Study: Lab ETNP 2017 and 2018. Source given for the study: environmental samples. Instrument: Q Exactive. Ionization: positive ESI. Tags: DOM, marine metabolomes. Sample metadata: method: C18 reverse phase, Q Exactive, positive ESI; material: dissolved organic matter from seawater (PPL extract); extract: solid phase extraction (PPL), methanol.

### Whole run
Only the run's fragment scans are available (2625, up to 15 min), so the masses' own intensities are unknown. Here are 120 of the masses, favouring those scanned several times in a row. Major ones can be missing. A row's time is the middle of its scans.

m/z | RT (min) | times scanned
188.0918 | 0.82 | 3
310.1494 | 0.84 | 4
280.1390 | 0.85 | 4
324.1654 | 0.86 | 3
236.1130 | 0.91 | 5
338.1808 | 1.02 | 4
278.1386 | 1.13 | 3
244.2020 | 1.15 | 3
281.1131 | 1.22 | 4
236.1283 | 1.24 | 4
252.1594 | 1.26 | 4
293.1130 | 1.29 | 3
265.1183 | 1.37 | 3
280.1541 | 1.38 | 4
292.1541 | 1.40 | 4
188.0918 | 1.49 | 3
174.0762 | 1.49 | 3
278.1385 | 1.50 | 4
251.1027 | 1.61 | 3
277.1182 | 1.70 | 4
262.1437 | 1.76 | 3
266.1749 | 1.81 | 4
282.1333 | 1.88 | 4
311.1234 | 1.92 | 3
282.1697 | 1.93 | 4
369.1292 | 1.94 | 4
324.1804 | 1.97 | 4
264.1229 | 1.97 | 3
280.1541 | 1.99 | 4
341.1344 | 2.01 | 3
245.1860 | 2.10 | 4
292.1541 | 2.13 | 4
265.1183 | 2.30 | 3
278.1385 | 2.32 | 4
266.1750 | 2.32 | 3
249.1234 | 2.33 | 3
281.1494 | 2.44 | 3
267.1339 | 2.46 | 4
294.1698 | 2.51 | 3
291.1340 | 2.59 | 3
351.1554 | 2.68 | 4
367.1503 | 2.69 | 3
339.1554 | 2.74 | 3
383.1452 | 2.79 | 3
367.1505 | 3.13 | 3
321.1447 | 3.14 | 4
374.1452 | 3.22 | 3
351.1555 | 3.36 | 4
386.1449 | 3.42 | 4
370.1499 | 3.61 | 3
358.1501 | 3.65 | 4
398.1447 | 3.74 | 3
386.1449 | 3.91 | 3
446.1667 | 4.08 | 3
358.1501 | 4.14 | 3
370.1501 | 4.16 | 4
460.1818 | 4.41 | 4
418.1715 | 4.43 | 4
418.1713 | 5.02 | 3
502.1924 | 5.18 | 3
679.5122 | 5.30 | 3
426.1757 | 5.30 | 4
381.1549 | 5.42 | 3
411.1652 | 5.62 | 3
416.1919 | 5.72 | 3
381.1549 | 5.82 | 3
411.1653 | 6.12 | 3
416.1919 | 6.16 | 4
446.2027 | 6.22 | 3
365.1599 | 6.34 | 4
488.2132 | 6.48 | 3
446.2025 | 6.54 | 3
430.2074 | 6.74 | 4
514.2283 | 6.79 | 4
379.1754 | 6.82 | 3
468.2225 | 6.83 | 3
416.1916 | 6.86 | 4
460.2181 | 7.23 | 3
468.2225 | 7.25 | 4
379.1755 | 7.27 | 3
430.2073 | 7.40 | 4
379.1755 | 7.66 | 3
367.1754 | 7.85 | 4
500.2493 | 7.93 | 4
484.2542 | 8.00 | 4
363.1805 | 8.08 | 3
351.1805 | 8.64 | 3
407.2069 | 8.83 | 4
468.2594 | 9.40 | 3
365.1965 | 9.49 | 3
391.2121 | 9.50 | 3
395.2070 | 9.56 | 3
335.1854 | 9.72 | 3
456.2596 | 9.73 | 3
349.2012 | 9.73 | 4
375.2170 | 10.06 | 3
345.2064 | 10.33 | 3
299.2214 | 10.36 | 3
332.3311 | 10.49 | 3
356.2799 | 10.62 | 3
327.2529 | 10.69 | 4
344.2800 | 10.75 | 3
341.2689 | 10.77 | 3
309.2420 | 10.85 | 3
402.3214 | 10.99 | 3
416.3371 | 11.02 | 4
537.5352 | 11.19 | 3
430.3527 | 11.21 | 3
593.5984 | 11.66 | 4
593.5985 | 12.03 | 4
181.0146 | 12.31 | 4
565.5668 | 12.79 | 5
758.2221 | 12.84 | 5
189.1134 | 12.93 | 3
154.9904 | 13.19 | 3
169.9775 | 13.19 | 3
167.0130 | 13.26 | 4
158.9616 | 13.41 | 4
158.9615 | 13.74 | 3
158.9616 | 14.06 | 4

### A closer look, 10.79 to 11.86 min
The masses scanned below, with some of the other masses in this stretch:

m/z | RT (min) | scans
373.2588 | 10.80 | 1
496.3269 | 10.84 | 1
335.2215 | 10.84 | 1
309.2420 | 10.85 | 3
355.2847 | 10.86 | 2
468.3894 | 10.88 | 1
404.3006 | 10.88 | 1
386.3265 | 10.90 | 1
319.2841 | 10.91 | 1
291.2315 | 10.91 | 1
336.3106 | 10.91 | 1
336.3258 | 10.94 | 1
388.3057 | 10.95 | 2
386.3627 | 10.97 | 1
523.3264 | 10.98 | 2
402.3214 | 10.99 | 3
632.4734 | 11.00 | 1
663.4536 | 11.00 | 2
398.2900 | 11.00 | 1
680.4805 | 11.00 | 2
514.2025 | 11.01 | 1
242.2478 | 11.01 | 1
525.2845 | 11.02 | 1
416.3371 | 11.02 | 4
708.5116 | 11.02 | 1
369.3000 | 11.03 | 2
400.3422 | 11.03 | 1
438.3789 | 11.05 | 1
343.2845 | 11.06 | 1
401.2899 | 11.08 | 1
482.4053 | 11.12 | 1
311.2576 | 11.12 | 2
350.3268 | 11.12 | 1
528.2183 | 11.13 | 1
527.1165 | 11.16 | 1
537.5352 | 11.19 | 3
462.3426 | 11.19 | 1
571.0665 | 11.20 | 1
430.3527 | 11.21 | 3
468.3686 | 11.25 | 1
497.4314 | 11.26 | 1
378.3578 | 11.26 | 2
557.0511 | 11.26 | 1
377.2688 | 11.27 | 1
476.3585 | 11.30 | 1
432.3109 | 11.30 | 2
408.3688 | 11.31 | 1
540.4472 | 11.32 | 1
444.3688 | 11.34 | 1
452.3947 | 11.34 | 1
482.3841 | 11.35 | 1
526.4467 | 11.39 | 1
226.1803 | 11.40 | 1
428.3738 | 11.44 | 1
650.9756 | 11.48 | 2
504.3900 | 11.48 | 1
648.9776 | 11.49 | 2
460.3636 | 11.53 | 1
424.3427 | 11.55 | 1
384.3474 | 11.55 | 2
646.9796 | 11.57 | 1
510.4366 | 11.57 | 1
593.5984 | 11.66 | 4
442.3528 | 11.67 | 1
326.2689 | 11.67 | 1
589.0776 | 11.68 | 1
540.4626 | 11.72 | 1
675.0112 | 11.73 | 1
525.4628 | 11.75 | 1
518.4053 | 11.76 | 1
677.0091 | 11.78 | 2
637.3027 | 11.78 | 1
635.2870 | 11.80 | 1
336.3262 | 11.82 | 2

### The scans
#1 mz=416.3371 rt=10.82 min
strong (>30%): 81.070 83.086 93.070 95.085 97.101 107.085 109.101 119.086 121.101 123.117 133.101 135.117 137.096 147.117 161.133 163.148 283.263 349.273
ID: Ion formula C23H46NO5+; adduct and structure open.
Annotated peaks:
349.273 C22H37O3+
283.263 C18H35O2+
163.148 C12H19+
161.133 C12H17+
147.117 C11H15+
137.096 C9H13O+
135.117 C10H15+
133.101 C10H13+
123.117 C9H15+
121.101 C9H13+
119.086 C9H11+
109.101 C8H13+
107.085 C8H11+
97.101 C7H13+
95.085 C7H11+
93.070 C7H9+
83.086 C6H11+
81.070 C6H9+

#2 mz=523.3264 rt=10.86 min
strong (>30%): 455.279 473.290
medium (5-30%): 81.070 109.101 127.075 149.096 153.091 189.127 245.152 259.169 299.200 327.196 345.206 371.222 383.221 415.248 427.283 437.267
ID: Likely formula C29H46O8 ([M+H]+, ion C29H47O8+).
Annotated peaks:
473.290 C28H41O6+
455.279 C28H39O5+
437.267 C28H37O4+
427.283 C27H39O4+
345.206 C21H29O4+
299.200 C20H27O2+
259.169 C17H23O2+
189.127 C13H17O+
153.091 C9H13O2+
149.096 C10H13O+
127.075 C7H11O2+
109.101 C8H13+
81.070 C6H9+

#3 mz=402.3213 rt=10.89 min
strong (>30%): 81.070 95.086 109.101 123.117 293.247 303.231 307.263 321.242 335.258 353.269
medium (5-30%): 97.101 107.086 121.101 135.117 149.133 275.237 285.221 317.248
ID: Ion formula C22H44NO5+; adduct and structure open.
Annotated peaks:
353.269 C21H37O4+
335.258 C21H35O3+
321.242 C20H33O3+
317.248 C21H33O2+
307.263 C20H35O2+
303.231 C20H31O2+
293.247 C19H33O2+
285.221 C20H29O+
275.237 C19H31O+
149.133 C11H17+
135.117 C10H15+
123.117 C9H15+
121.101 C9H13+
109.101 C8H13+
107.086 C8H11+
97.101 C7H13+
95.086 C7H11+
81.070 C6H9+

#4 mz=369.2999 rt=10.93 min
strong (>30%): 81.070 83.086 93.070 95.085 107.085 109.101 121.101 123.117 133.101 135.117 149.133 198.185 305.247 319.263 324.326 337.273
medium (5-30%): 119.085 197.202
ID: Best ion formula, uncertain: C22H41O4+.
Annotated peaks:
337.273 C21H37O3+ (loss of CH4O)
319.263 C21H35O2+
305.247 C20H33O2+
149.133 C11H17+
135.117 C10H15+
133.101 C10H13+
123.117 C9H15+
121.101 C9H13+
119.085 C9H11+
109.101 C8H13+
107.085 C8H11+
95.085 C7H11+
93.070 C7H9+
83.086 C6H11+
81.070 C6H9+

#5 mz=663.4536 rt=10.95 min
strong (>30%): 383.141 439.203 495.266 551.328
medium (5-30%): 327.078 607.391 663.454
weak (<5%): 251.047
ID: Mass differences fit C4H8 to 607.391. Tentative formulas, best first: C42H64O4P+, score 0.74. If right, neutral C42H63O4P, [M+H]+. Assuming C42H64O4P+: fragments: 607.391 C38H56O4P+, 551.328 C34H48O4P+, 495.266 C30H40O4P+, 439.203 C26H32O4P+, 383.141 C22H24O4P+, 327.078 C18H16O4P+. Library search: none.

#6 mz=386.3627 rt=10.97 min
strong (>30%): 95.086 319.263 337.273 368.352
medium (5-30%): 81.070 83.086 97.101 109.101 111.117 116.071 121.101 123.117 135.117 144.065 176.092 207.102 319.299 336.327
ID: Best ion formula, uncertain: C23H48NO3+. This scan alone may not settle the call.
Annotated peaks:
368.352 C23H46NO2+ (loss of H2O)
336.327 C22H42NO+
319.299 C22H39O+
135.117 C10H15+
123.117 C9H15+
121.101 C9H13+
116.071 C5H10NO2+
111.117 C8H15+
109.101 C8H13+
97.101 C7H13+
95.086 C7H11+
83.086 C6H11+
81.070 C6H9+

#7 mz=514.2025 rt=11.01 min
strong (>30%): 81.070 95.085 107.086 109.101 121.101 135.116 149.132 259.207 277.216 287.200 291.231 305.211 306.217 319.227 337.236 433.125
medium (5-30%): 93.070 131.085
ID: Fragments with one fitting formula: 149.132 C11H17+, 135.116 C10H15+, 131.085 C10H11+, 121.101 C9H13+, 109.101 C8H13+, 107.086 C8H11+, 95.085 C7H11+, 93.070 C7H9+, 81.070 C6H9+. Tentative formulas, best first: C22H32N3O11+, score 0.09. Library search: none.

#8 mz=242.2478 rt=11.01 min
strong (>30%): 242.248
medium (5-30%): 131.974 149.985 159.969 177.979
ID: Ion formula C15H32NO+; adduct and structure open. This scan alone may not settle the call.

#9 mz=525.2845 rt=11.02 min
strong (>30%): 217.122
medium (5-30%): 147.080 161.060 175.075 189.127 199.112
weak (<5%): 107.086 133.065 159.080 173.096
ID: Tentative formulas, best first: C31H41O7+, score 0.86; C23H45N2O9S+, score 0.10. Assuming C31H41O7+: peaks explained: 217.122 C14H17O2+, 199.112 C14H15O+, 189.127 C13H17O+, 175.075 C11H11O2+, 161.060 C10H9O2+, 147.080 C10H11O+. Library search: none.

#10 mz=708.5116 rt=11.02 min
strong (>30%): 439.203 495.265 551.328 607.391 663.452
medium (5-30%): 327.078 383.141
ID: Mass differences fit C2H7N to 663.452. Tentative formulas, best first: C44H71NO4P+, score 0.12. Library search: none.

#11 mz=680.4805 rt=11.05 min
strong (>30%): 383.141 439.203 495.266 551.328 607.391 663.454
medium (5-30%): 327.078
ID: Likely Tris(2,4-di-tert-butylphenyl)phosphate, CC(C)(C)c1ccc(OP(=O)(Oc2ccc(C(C)(C)C)cc2C(C)(C)C)Oc2ccc(C(C)(C)C)cc2C(C)(C)C)c(C(C)(C)C)c1 (C42H63O4P, [M+NH4]+). Likely class: Organic phosphoric acids and derivatives.
Annotated peaks:
663.454 C42H64O4P+ (loss of NH3)
607.391 C38H56O4P+ (loss of C4H11N)
551.328 C34H48O4P+
495.266 C30H40O4P+
439.203 C26H32O4P+
383.141 C22H24O4P+
327.078 C18H16O4P+
Chance of each structure for C42H63O4P [M+NH4]+:
Tris(2,4-di-tert-butylphenyl)phosphate, CC(C)(C)c1ccc(OP(=O)(Oc2ccc(C(C)(C)C)cc2C(C)(C)C)Oc2ccc(C(C)(C)C)cc2C(C)(C)C)c(C(C)(C)C)c1 (84%)
none of these (16%)

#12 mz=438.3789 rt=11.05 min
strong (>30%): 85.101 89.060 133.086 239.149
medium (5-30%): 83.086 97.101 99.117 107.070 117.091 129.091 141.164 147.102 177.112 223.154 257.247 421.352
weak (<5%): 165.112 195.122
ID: Tentatively 2-[2-[2-[2-(2-tridecoxyethoxy)ethoxy]ethoxy]ethoxy]ethanol, CCCCCCCCCCCCCOCCOCCOCCOCCOCCO or a related isomer (C23H48O6, [M+NH4]+). Likely class: Organooxygen compounds.
Annotated peaks:
421.352 C23H49O6+ (loss of NH3)
239.149 C10H23O6+
223.154 C10H23O5+
195.122 C8H19O5+
165.112 C7H17O4+
147.102 C7H15O3+
141.164 C10H21+
129.091 C7H13O2+
117.091 C6H13O2+
107.070 C4H11O3+
99.117 C7H15+
97.101 C7H13+
85.101 C6H13+
83.086 C6H11+
Chance of each structure for C23H48O6 [M+NH4]+:
2-[2-[2-[2-(2-tridecoxyethoxy)ethoxy]ethoxy]ethoxy]ethanol, CCCCCCCCCCCCCOCCOCCOCCOCCOCCO (29%)
none of these (71%)

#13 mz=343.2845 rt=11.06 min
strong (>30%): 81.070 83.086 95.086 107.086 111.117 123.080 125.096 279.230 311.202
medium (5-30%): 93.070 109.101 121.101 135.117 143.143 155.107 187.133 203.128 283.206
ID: Likely formula C20H38O4 ([M+H]+, ion C20H39O4+).
Annotated peaks:
203.128 C10H19O4+
187.133 C10H19O3+
155.107 C9H15O2+
143.143 C9H19O+
135.117 C10H15+
125.096 C8H13O+
123.080 C8H11O+
121.101 C9H13+
111.117 C8H15+
109.101 C8H13+
107.086 C8H11+
95.086 C7H11+
93.070 C7H9+
83.086 C6H11+
81.070 C6H9+

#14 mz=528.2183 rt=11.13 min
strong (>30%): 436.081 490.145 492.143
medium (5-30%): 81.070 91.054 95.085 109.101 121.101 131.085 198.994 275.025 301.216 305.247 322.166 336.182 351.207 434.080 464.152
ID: Fragments with one fitting formula: 131.085 C10H11+, 121.101 C9H13+, 109.101 C8H13+, 95.085 C7H11+, 91.054 C7H7+, 81.070 C6H9+. No confident formula. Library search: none.

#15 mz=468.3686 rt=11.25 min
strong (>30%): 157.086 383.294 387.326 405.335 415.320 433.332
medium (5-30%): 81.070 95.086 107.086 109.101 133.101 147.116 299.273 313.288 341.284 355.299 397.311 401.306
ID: Likely formula C27H46O5 ([M+NH4]+, ion C27H50NO5+).
Annotated peaks:
433.332 C27H45O4+ (loss of H2O + NH3)
415.320 C27H43O3+ (loss of 2 H2O + NH3)
405.335 C26H45O3+ (loss of CH5NO2)
401.306 C26H41O3+
397.311 C27H41O2+
387.326 C26H43O2+
383.294 C26H39O2+
355.299 C25H39O+
341.284 C24H37O+
157.086 C8H13O3+
147.116 C11H15+
133.101 C10H13+
109.101 C8H13+
107.086 C8H11+
95.086 C7H11+
81.070 C6H9+

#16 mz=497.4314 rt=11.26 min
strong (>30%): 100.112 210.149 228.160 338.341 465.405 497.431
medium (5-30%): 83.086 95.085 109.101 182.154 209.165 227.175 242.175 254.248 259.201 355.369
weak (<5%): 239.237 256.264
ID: Likely formula C29H56N2O4 ([M+H]+, ion C29H57N2O4+). Likely class: Fatty Acyls.
Annotated peaks:
497.431 precursor
465.405 C28H53N2O3+ (loss of CH4O)
355.369 C22H47N2O+
338.341 C22H44NO+
259.201 C13H27N2O3+
256.264 C16H34NO+
254.248 C16H32NO+
242.175 C13H24NO3+
239.237 C16H31O+
228.160 C12H22NO3+
227.175 C12H23N2O2+
210.149 C12H20NO2+
209.165 C12H21N2O+
182.154 C11H20NO+
109.101 C8H13+
100.112 C6H14N+
95.085 C7H11+
83.086 C6H11+

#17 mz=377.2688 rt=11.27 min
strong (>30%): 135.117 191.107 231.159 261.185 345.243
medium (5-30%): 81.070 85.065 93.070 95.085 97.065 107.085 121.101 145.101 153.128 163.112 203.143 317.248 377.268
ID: Ion formula C23H37O4+; adduct and structure open.
Annotated peaks:
377.268 precursor
345.243 C22H33O3+ (loss of CH4O)
317.248 C21H33O2+ (loss of C2H4O2)
261.185 C17H25O2+
231.159 C12H23O4+
203.143 C14H19O+
191.107 C12H15O2+
163.112 C11H15O+
153.128 C10H17O+
145.101 C11H13+
135.117 C10H15+
121.101 C9H13+
107.085 C8H11+
97.065 C6H9O+
95.085 C7H11+
93.070 C7H9+
85.065 C5H9O+
81.070 C6H9+

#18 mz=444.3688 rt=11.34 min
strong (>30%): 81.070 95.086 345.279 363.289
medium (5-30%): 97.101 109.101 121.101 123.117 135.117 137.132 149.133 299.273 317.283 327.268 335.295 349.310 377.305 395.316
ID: Ion formula C25H50NO5+; adduct and structure open. Likely class: Fatty Acyls.
Annotated peaks:
395.316 C24H43O4+
377.305 C24H41O3+
363.289 C23H39O3+
349.310 C23H41O2+
345.279 C23H37O2+
335.295 C22H39O2+
327.268 C23H35O+
317.283 C22H37O+
299.273 C22H35+
149.133 C11H17+
137.132 C10H17+
135.117 C10H15+
123.117 C9H15+
121.101 C9H13+
109.101 C8H13+
97.101 C7H13+
95.086 C7H11+
81.070 C6H9+

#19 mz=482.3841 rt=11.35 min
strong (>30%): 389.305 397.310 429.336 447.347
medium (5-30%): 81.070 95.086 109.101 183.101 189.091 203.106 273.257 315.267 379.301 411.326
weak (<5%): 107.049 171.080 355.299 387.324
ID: Likely formula C28H48O5 ([M+NH4]+, ion C28H52NO5+).
Annotated peaks:
447.347 C28H47O4+ (loss of H2O + NH3)
429.336 C28H45O3+ (loss of 2 H2O + NH3)
411.326 C28H43O2+
397.310 C27H41O2+
389.305 C25H41O3+
355.299 C25H39O+
273.257 C20H33+
203.106 C13H15O2+
189.091 C12H13O2+
183.101 C10H15O3+
171.080 C12H11O+
109.101 C8H13+
107.049 C7H7O+
95.086 C7H11+
81.070 C6H9+

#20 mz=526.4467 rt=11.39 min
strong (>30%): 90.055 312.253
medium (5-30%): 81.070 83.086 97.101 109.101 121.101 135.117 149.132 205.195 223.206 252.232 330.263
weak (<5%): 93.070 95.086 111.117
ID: Ion formula C31H60NO5+; adduct and structure open. Likely class: Carboxylic acids and derivatives.
Annotated peaks:
330.263 C18H36NO4+
312.253 C18H34NO3+
252.232 C16H30NO+
223.206 C15H27O+
205.195 C15H25+
149.132 C11H17+
135.117 C10H15+
121.101 C9H13+
109.101 C8H13+
97.101 C7H13+
90.055 C3H8NO2+
83.086 C6H11+
81.070 C6H9+

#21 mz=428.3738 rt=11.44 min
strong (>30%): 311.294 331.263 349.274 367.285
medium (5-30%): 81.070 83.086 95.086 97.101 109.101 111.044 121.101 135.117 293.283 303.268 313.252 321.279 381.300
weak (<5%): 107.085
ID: Likely formula C25H46O4 ([M+NH4]+, ion C25H50NO4+). Some main peaks are unassigned, so the spectrum may be mixed.

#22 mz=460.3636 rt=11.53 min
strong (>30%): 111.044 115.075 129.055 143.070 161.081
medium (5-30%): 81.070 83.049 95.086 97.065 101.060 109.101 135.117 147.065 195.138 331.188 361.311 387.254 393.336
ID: Likely formula C25H46O6 ([M+NH4]+, ion C25H50NO6+). Likely class: Fatty Acyls.
Annotated peaks:
361.311 C24H41O2+
195.138 C12H19O2+
161.081 C7H13O4+
147.065 C6H11O4+
143.070 C7H11O3+
135.117 C10H15+
129.055 C6H9O3+
115.075 C6H11O2+
111.044 C6H7O2+
109.101 C8H13+
101.060 C5H9O2+
97.065 C6H9O+
95.086 C7H11+
83.049 C5H7O+
81.070 C6H9+

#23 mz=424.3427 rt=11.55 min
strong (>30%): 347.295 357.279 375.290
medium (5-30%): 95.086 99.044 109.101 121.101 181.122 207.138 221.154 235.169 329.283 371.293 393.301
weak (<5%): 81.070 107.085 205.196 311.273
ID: Ion formula C25H46NO4+; adduct and structure open.
Annotated peaks:
393.301 C24H41O4+ (loss of CH5N)
375.290 C24H39O3+
371.293 C25H39O2+ (loss of 2 H2O + NH3)
357.279 C24H37O2+
347.295 C23H39O2+ (loss of C2H7NO2)
329.283 C23H37O+
311.273 C23H35+
235.169 C15H23O2+
221.154 C14H21O2+
207.138 C13H19O2+
181.122 C11H17O2+
121.101 C9H13+
109.101 C8H13+
99.044 C5H7O2+
95.086 C7H11+
81.070 C6H9+

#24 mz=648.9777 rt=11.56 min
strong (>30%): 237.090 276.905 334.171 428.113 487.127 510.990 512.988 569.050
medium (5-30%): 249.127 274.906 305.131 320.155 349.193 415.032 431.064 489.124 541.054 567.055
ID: No confident formula. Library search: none.

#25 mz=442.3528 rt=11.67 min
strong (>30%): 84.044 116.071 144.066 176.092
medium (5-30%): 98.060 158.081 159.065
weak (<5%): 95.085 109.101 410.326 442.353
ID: Likely formula C25H47NO5 ([M+H]+, ion C25H48NO5+). Likely class: Carboxylic acids and derivatives.
Annotated peaks:
442.353 precursor
176.092 C7H14NO4+
159.065 C7H11O4+
158.081 C7H12NO3+
144.066 C6H10NO3+
116.071 C5H10NO2+
98.060 C5H8NO+
84.044 C4H6NO+
Chance of each structure for C25H47NO5 [M+H]+:
dimethyl (2S)-2-(octadecanoylamino)pentanedioate, CCCCCCCCCCCCCCCCCC(=O)NC(CCC(=O)OC)C(=O)OC (46%)
none of these (54%)

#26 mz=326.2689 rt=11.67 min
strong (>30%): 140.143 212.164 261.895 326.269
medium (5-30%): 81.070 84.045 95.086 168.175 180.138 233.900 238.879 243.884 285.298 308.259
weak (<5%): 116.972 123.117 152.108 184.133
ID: Ion formula C19H36NO3+; adduct and structure open.
Annotated peaks:
326.269 precursor
308.259 C19H34NO2+ (loss of H2O)
212.164 C12H22NO2+
184.133 C10H18NO2+
180.138 C11H18NO+
168.175 C11H22N+
140.143 C9H18N+
123.117 C9H15+
95.086 C7H11+
84.045 C4H6NO+
81.070 C6H9+

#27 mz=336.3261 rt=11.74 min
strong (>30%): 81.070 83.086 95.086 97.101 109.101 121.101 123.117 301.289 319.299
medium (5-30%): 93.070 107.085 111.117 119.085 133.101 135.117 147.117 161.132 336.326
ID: Ion formula C22H42NO+; adduct and structure open.
Annotated peaks:
336.326 precursor
319.299 C22H39O+ (loss of NH3)
301.289 C22H37+ (loss of H2O + NH3)
161.132 C12H17+
147.117 C11H15+
135.117 C10H15+
133.101 C10H13+
123.117 C9H15+
121.101 C9H13+
119.085 C9H11+
111.117 C8H15+
109.101 C8H13+
107.085 C8H11+
97.101 C7H13+
95.086 C7H11+
93.070 C7H9+
83.086 C6H11+
81.070 C6H9+

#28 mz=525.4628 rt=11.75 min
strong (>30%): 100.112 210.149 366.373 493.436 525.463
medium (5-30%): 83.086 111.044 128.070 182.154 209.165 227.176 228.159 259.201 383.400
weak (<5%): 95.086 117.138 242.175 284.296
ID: Likely formula C31H60N2O4 ([M+H]+, ion C31H61N2O4+). Likely class: Fatty Acyls.
Annotated peaks:
525.463 precursor
493.436 C30H57N2O3+ (loss of CH4O)
383.400 C24H51N2O+
366.373 C24H48NO+
259.201 C13H27N2O3+
228.159 C12H22NO3+
227.176 C12H23N2O2+
210.149 C12H20NO2+
209.165 C12H21N2O+
182.154 C11H20NO+
128.070 C6H10NO2+
111.044 C6H7O2+
100.112 C6H14N+
83.086 C6H11+

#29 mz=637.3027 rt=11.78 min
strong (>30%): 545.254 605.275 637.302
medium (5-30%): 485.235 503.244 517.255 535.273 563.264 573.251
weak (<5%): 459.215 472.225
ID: Likely formula C37H40N4O6 ([M+H]+, ion C37H41N4O6+). Likely class: Tetrapyrroles and derivatives.
Annotated peaks:
637.302 precursor
605.275 C36H37N4O5+ (loss of CH4O)
563.264 C34H35N4O4+ (loss of C3H6O2)
545.254 C34H33N4O3+ (loss of C3H8O3)
535.273 C35H37NO4+•
Chance of each structure for C37H40N4O6 [M+H]+:
C=Cc1c(C)c2cc3nc(c(CC(=O)OC)c4nc(cc5[nH]c(cc1[nH]2)c(C)c5CC)C(C)=C4C(=O)OC)C(=CCC(=O)OC)C3C (26%)
C=Cc1c(C)c2cc3nc(c(CCC(=O)OC)c4nc(cc5[nH]c(cc1[nH]2)c(C)c5CC)C(C)=C4C(=O)OC)C(CCC(=O)O)=C3C (3%)
none of these (71%)

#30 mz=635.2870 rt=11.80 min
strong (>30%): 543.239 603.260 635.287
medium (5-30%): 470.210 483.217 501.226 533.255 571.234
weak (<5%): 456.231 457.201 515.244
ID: Likely formula C37H38N4O6 ([M+H]+, ion C37H39N4O6+). Likely class: Tetrapyrroles and derivatives.
Annotated peaks:
635.287 precursor
603.260 C36H35N4O5+ (loss of CH4O)
571.234 C35H31N4O4+
543.239 C34H31N4O3+ (loss of C3H8O3)
533.255 C33H33N4O3+
501.226 C31H33O6+
Chance of each structure for C37H38N4O6 [M+H]+:
C=Cc1c(C)c2cc3[nH]c(cc4nc(c(CC(=O)OC)c5nc(cc1[nH]2)C(C)=C5C(=O)OC)C(CCC(=O)OC)=C4C)c(C)c3C=C (27%)
none of these (73%)

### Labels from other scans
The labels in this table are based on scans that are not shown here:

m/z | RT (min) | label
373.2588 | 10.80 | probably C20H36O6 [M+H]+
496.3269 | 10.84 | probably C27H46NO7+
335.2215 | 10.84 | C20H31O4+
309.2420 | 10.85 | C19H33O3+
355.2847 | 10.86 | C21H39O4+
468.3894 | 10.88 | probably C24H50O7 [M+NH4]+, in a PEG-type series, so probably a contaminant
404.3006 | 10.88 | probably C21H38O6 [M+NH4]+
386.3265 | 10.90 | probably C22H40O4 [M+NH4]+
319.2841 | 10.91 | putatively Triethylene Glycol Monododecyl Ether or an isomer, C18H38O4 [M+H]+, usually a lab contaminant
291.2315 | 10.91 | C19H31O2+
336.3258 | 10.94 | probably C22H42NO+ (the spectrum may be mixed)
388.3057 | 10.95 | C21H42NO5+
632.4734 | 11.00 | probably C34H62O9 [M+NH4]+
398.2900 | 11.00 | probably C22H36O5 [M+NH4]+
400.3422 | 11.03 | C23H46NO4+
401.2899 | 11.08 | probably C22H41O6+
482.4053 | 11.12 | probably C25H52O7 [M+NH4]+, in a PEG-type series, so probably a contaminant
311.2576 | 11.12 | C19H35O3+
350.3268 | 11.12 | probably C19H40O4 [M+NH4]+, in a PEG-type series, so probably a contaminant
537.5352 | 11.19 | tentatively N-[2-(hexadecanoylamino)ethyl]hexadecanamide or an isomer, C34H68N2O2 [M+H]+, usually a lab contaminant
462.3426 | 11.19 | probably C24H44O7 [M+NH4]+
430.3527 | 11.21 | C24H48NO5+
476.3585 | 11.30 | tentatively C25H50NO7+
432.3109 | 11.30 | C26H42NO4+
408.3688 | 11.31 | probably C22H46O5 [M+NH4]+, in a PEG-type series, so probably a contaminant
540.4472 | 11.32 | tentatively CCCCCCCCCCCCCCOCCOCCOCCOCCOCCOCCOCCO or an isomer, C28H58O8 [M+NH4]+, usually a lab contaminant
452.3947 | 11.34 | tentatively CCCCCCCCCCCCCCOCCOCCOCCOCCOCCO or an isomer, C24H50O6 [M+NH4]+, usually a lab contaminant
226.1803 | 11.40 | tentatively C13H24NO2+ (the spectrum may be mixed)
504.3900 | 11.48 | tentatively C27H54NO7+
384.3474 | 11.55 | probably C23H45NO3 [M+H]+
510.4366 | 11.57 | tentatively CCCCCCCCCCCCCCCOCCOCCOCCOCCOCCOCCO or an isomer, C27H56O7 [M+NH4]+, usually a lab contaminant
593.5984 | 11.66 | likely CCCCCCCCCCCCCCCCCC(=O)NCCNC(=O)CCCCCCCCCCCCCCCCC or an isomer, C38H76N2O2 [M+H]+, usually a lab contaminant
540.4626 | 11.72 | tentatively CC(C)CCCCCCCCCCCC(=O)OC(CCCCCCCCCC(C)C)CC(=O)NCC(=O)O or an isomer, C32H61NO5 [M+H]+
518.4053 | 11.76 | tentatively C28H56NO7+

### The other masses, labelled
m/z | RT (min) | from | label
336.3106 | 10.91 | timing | probably [M+NH4]+ of the molecule that gives 319.2841 (putatively Triethylene Glycol Monododecyl Ether or an isomer), usually a lab contaminant
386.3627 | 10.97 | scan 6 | tentatively C23H48NO3+
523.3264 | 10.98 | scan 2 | probably C29H46O8 [M+H]+
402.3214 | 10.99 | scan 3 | C22H44NO5+
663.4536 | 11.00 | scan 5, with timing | probably [M+H]+ of the molecule that gives 680.4805 (likely Tris(2,4-di-tert-butylphenyl)phosphate), usually a lab contaminant
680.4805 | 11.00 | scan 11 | likely Tris(2,4-di-tert-butylphenyl)phosphate, C42H63O4P [M+NH4]+, usually a lab contaminant
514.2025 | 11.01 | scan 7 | unknown
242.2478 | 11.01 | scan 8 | probably C15H32NO+
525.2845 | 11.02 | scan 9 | unknown
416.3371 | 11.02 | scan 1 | C23H46NO5+
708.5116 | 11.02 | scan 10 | unknown
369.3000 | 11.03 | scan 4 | tentatively C22H41O4+
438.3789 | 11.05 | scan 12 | tentatively 2-[2-[2-[2-(2-tridecoxyethoxy)ethoxy]ethoxy]ethoxy]ethanol or an isomer, C23H48O6 [M+NH4]+, usually a lab contaminant
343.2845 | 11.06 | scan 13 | probably C20H38O4 [M+H]+
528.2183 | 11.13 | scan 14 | unknown
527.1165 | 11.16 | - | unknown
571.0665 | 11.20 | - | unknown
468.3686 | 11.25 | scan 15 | probably C27H46O5 [M+NH4]+
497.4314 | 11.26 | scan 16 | probably C29H56N2O4 [M+H]+
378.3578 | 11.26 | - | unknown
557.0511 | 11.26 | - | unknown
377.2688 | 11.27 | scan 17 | C23H37O4+
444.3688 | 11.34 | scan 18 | C25H50NO5+
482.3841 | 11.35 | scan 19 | probably C28H48O5 [M+NH4]+
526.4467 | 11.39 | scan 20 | C31H60NO5+
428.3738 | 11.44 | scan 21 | probably C25H46O4 [M+NH4]+ (the spectrum may be mixed)
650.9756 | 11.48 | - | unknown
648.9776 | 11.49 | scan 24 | unknown
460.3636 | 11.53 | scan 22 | probably C25H46O6 [M+NH4]+
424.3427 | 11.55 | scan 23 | C25H46NO4+
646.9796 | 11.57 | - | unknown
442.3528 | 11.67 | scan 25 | probably C25H47NO5 [M+H]+
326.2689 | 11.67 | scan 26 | C19H36NO3+
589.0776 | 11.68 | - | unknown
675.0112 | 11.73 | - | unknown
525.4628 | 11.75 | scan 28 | probably C31H60N2O4 [M+H]+
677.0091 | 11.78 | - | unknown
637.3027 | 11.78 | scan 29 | probably C37H40N4O6 [M+H]+
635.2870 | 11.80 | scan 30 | probably C37H38N4O6 [M+H]+
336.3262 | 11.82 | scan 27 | C22H42NO+

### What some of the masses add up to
- At 10.91 min, 2 masses probably come from one molecule, putatively Triethylene Glycol Monododecyl Ether or an isomer (C18H38O4), usually a lab contaminant: 319.2841 [M+H]+ and 336.3106 [M+NH4]+.
- At 11.00 min, 2 masses probably come from one molecule, likely Tris(2,4-di-tert-butylphenyl)phosphate (C42H63O4P), usually a lab contaminant: 680.4805 [M+NH4]+ and 663.4536 [M+H]+.